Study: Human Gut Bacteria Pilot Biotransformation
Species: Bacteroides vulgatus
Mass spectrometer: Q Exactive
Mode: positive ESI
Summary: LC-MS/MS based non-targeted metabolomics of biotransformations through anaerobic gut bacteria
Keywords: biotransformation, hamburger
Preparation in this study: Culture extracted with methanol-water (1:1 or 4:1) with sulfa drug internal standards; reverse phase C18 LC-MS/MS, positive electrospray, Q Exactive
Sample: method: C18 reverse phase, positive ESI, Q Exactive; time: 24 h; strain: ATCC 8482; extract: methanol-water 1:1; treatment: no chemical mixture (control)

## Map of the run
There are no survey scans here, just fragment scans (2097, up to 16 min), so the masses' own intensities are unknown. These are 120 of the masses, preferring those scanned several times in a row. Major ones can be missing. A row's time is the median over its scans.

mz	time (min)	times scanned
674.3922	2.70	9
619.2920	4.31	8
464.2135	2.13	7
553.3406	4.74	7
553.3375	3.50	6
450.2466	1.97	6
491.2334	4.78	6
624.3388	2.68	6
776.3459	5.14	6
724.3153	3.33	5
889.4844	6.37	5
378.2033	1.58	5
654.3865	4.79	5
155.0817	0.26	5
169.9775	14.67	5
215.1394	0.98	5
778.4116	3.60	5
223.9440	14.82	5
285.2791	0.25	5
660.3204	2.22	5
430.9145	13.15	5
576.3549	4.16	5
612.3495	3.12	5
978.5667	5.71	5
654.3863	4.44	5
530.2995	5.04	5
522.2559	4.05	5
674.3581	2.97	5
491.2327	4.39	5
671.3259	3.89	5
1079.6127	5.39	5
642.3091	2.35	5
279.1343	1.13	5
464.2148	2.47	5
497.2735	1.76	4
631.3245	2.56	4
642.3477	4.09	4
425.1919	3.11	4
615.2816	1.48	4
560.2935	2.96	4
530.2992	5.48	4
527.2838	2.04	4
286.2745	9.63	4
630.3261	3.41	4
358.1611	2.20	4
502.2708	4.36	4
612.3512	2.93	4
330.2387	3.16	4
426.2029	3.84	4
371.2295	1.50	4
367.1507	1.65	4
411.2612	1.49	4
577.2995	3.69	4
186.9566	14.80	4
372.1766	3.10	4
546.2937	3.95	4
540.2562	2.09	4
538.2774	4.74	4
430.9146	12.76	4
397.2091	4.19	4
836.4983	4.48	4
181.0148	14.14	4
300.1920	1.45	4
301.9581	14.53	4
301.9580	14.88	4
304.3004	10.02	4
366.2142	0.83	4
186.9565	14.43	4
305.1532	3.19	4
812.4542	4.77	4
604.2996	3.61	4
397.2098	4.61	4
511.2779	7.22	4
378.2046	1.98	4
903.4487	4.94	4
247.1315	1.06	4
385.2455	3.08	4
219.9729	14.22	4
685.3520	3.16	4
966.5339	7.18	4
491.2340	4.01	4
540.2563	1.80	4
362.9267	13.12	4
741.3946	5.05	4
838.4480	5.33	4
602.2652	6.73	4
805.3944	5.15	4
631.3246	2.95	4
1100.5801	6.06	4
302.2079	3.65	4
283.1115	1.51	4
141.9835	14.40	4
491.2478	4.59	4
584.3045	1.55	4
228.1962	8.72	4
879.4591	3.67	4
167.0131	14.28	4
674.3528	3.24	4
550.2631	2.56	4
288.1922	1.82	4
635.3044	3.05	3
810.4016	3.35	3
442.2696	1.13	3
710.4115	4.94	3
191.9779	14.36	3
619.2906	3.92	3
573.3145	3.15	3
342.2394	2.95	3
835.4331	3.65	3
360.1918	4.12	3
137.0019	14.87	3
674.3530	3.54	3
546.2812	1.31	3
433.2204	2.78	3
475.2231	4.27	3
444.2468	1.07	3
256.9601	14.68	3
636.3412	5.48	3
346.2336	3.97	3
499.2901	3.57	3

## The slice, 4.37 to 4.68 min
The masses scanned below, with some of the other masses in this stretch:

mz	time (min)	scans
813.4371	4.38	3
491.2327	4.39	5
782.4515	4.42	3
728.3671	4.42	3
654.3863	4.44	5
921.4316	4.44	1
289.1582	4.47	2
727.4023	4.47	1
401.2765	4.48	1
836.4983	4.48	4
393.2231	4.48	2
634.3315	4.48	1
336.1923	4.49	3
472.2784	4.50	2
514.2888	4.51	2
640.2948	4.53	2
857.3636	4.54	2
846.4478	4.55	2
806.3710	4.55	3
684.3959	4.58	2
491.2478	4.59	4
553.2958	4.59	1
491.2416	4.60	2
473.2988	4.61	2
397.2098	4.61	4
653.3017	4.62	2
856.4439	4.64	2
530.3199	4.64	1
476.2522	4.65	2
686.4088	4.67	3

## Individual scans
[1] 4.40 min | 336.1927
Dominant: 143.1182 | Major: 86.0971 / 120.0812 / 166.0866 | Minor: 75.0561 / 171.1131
C17H26N3O4+; most likely C17H25N3O4 as [M+H]+. No structure assigned.
Chance of each structure for C17H25N3O4 [M+H]+: Gly-Ile-Phe, CCC(C)C(NC(=O)CN)C(=O)NC(Cc1ccccc1)C(=O)O 0.22 | Gly-Leu-Phe, CC(C)CC(NC(=O)CN)C(=O)NC(Cc1ccccc1)C(=O)O 0.19 | none of these 0.59
Assigned peaks: 75.0561 C2H7N2O+ | 86.0971 C5H12N+ | 120.0812 C8H10N+ | 143.1182 C7H15N2O+ | 166.0866 C9H12NO2+ | 171.1131 C8H15N2O2+

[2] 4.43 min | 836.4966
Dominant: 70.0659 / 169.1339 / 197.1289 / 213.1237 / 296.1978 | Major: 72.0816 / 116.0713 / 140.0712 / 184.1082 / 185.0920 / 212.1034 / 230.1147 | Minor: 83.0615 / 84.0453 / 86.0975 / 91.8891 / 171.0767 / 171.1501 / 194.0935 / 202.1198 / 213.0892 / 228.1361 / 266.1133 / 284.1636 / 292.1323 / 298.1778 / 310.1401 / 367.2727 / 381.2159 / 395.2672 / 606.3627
Fragments with one fitting formula: 171.1501 C9H19N2O+, 169.1339 C9H17N2O+, 140.0712 C7H10NO2+, 116.0713 C5H10NO2+, 84.0453 C4H6NO+, 72.0816 C4H10N+, 70.0659 C4H8N+. Formula: undetermined. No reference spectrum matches.

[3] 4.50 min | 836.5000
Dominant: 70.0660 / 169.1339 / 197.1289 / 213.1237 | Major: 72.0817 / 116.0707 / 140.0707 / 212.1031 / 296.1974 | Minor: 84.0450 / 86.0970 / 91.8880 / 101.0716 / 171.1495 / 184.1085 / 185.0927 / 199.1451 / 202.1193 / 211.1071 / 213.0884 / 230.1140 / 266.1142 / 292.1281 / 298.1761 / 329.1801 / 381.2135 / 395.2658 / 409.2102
Fragments with one fitting formula: 169.1339 C9H17N2O+, 116.0707 C5H10NO2+, 101.0716 C4H9N2O+, 86.0970 C5H12N+, 84.0450 C4H6NO+, 72.0817 C4H10N+, 70.0660 C4H8N+. Formula: undetermined. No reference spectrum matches.

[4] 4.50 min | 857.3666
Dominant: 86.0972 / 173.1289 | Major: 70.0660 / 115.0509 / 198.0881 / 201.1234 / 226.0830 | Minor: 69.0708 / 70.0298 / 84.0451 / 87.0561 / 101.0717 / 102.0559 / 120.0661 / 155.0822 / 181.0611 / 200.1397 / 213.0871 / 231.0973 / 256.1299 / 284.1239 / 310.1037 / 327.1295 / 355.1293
Fragments with one fitting formula: 173.1289 C8H17N2O2+, 155.0822 C7H11N2O2+, 120.0661 C4H10NO3+, 115.0509 C4H7N2O2+, 102.0559 C4H8NO2+, 101.0717 C4H9N2O+, 87.0561 C3H7N2O+, 86.0972 C5H12N+, 84.0451 C4H6NO+, 70.0660 C4H8N+. Formula: undetermined. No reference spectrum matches.

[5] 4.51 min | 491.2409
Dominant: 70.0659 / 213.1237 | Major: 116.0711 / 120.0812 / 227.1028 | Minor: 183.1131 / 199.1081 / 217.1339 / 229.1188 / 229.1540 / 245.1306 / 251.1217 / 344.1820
Fragments with one fitting formula: 120.0812 C8H10N+, 116.0711 C5H10NO2+, 70.0659 C4H8N+. Formula: undetermined. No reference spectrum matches.

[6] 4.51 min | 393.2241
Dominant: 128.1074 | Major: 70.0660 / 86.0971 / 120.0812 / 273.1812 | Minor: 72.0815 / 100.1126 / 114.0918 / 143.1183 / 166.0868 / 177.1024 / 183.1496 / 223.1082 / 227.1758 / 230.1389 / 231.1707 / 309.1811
C17H33N2O8+; most likely C17H32N2O8 as [M+H]+. No structure assigned. Class: Carboxylic acids and derivatives.
Assigned peaks: 70.0660 C4H8N+ | 72.0815 C4H10N+ | 86.0971 C5H12N+ | 100.1126 C6H14N+ | 114.0918 C6H12NO+ | 120.0812 C8H10N+ | 128.1074 C7H14NO+ | 143.1183 C7H15N2O+ | 166.0868 C9H12NO2+ | 177.1024 C10H13N2O+ | 183.1496 C10H19N2O+ | 227.1758 C12H23N2O2+ | 230.1389 C11H20NO4+ | 231.1707 C11H23N2O3+ | 273.1812 C13H25N2O4+ | 309.1811 C16H25N2O4+

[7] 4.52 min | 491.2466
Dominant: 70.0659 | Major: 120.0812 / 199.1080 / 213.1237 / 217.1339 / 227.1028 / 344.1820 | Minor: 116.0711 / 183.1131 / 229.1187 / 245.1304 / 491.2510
Fragments with one fitting formula: 120.0812 C8H10N+, 116.0711 C5H10NO2+, 70.0659 C4H8N+. Formula: undetermined. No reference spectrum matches.

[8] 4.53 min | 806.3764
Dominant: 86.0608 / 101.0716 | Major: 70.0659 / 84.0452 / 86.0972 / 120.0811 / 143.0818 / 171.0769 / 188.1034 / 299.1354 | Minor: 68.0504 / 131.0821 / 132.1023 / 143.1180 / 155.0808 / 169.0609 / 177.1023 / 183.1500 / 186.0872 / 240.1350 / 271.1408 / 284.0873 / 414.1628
Fragments with one fitting formula: 171.0769 C7H11N2O3+, 169.0609 C7H9N2O3+, 143.0818 C6H11N2O2+, 132.1023 C6H14NO2+, 120.0811 C8H10N+, 101.0716 C4H9N2O+, 86.0972 C5H12N+, 86.0608 C4H8NO+, 84.0452 C4H6NO+, 70.0659 C4H8N+. Formula: undetermined. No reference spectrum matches.

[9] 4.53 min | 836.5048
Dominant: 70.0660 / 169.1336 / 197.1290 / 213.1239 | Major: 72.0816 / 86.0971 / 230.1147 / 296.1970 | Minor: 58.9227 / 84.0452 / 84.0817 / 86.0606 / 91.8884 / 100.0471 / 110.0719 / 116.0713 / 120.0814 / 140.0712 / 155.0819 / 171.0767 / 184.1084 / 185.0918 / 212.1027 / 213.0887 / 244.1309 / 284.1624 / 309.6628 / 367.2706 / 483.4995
Fragments with one fitting formula: 171.0767 C7H11N2O3+, 155.0819 C7H11N2O2+, 140.0712 C7H10NO2+, 116.0713 C5H10NO2+, 86.0971 C5H12N+, 86.0606 C4H8NO+, 84.0817 C5H10N+, 72.0816 C4H10N+, 70.0660 C4H8N+. Formula: undetermined. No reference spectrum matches.

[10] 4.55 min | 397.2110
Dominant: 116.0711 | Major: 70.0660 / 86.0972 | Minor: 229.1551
C18H29N4O6+; most likely C18H28N4O6 as [M+H]+. No structure assigned. Class: Polypeptides.
Chance of each structure for C18H28N4O6 [M+H]+: CC(C)CC(NC(=O)CNC(=O)C1CCC(=O)N1)C(=O)N1CCCC1C(=O)O (in silico) 0.14 | CCC(C)C(NC(=O)CNC(=O)C1CCC(=O)N1)C(=O)N1CCCC1C(=O)O (in silico) 0.06 | none of these 0.80
Assigned peaks: 70.0660 C4H8N+ | 86.0972 C5H12N+ | 116.0711 C5H10NO2+ | 229.1551 C11H21N2O3+

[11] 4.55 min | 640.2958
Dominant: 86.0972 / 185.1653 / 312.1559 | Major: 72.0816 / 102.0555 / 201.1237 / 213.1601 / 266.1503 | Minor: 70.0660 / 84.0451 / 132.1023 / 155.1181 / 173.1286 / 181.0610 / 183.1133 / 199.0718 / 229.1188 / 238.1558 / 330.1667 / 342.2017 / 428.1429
C25H47N5O12P+; most likely C25H46N5O12P as [M+H]+. No structure assigned.
Assigned peaks: 70.0660 C4H8N+ | 72.0816 C4H10N+ | 84.0451 C4H6NO+ | 86.0972 C5H12N+ | 102.0555 C4H8NO2+ | 132.1023 C6H14NO2+ | 155.1181 C8H15N2O+ | 173.1286 C8H17N2O2+ | 181.0610 C8H9N2O3+ | 183.1133 C9H15N2O2+ | 185.1653 C10H21N2O+ | 199.0718 C8H11N2O4+ | 201.1237 C9H17N2O3+ | 213.1601 C11H21N2O2+ | 229.1188 C10H17N2O4+ | 238.1558 C12H20N3O2+ | 266.1503 C13H20N3O3+ | 312.1559 C14H22N3O5+ | 330.1667 C14H24N3O6+ | 428.1429 C14H27N3O10P+

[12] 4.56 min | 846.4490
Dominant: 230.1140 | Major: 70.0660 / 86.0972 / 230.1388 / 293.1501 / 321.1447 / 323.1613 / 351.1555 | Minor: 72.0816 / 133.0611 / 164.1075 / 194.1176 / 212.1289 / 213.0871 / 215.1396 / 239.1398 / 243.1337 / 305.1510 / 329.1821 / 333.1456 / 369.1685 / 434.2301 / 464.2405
Fragments with one fitting formula: 164.1075 C10H14NO+, 86.0972 C5H12N+, 72.0816 C4H10N+, 70.0660 C4H8N+. Formula: undetermined. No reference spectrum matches.

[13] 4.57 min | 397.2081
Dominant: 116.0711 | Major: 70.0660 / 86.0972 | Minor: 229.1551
C18H29N4O6+; most likely C18H28N4O6 as [M+H]+. No structure assigned. Class: Polypeptides.
Chance of each structure for C18H28N4O6 [M+H]+: CC(C)CC(NC(=O)CNC(=O)C1CCC(=O)N1)C(=O)N1CCCC1C(=O)O (in silico) 0.14 | CCC(C)C(NC(=O)CNC(=O)C1CCC(=O)N1)C(=O)N1CCCC1C(=O)O (in silico) 0.06 | none of these 0.80
Assigned peaks: 70.0660 C4H8N+ | 86.0972 C5H12N+ | 116.0711 C5H10NO2+ | 229.1551 C11H21N2O3+

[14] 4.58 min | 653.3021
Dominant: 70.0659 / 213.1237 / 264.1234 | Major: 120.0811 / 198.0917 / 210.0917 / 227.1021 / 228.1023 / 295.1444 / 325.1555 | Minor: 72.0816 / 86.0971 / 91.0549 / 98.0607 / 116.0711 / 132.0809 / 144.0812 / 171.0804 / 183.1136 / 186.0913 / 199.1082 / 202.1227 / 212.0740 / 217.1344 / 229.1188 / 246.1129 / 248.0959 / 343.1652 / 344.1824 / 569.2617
C30H45N4O12+; most likely C30H44N4O12 as [M+H]+. No structure assigned. Class: Carboxylic acids and derivatives.
Chance of each structure for C30H44N4O12 [M+H]+: CC(C)C(NC(=O)C(CCC(=O)O)NC(=O)C1CCCN1C(=O)C(Cc1ccccc1)NCC(=O)C(O)C(O)C(O)CO)C(=O)O (in silico) 0.12 | none of these 0.88
Assigned peaks: 70.0659 C4H8N+ | 72.0816 C4H10N+ | 86.0971 C5H12N+ | 91.0549 C7H7+ | 98.0607 C5H8NO+ | 116.0711 C5H10NO2+ | 120.0811 C8H10N+ | 132.0809 C9H10N+ | 144.0812 C10H10N+ | 171.0804 C12H11O+ | 183.1136 C9H15N2O2+ | 186.0913 C12H12NO+ | 198.0917 C13H12NO+ | 199.1082 C9H15N2O3+ | 202.1227 C13H16NO+ | 210.0917 C14H12NO+ | 213.1237 C10H17N2O3+ | 217.1344 C13H17N2O+ | 228.1023 C14H14NO2+ | 229.1188 C10H17N2O4+ | 246.1129 C14H16NO3+ | 264.1234 C14H18NO4+ | 295.1444 C18H19N2O2+ | 325.1555 C19H21N2O3+ | 343.1652 C19H23N2O4+ | 344.1824 C15H26N3O6+

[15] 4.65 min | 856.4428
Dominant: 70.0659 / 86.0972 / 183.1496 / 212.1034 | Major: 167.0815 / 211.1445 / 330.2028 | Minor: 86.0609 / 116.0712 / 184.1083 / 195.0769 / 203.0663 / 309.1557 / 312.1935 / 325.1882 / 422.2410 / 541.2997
Best ion formula, uncertain: C37H62N9O14+.
Assigned peaks: 70.0659 C4H8N+ | 86.0609 C4H8NO+ | 86.0972 C5H12N+ | 116.0712 C5H10NO2+ | 167.0815 C8H11N2O2+ | 183.1496 C10H19N2O+ | 184.1083 C8H14N3O2+ | 195.0769 C9H11N2O3+ | 203.0663 C7H11N2O5+ | 211.1445 C11H19N2O2+ | 212.1034 C9H14N3O3+ | 330.2028 C15H28N3O5+

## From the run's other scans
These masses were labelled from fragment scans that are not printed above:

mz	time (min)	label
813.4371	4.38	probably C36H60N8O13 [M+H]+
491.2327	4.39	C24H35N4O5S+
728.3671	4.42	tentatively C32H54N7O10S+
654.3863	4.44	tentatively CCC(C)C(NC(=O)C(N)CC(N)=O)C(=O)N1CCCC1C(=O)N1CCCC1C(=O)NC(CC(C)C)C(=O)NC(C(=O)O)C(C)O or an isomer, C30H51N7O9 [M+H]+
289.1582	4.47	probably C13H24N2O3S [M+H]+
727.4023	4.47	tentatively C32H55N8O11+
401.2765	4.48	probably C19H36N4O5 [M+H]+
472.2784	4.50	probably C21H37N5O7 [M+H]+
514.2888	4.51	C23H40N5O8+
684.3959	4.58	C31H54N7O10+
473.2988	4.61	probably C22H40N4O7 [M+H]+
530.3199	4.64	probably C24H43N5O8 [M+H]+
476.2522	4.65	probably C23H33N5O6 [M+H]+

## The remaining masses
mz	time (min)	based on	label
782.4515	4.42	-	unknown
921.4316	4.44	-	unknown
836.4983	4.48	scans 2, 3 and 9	unknown
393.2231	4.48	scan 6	probably C17H32N2O8 [M+H]+
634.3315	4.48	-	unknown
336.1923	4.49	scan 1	probably C17H25N3O4 [M+H]+
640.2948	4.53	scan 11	probably C25H46N5O12P [M+H]+
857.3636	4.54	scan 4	unknown
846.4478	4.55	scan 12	unknown
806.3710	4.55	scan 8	unknown
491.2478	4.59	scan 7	unknown
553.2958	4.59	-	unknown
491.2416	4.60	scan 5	unknown
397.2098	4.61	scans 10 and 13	probably C18H28N4O6 [M+H]+
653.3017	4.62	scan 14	probably C30H44N4O12 [M+H]+
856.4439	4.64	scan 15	tentatively C37H62N9O14+
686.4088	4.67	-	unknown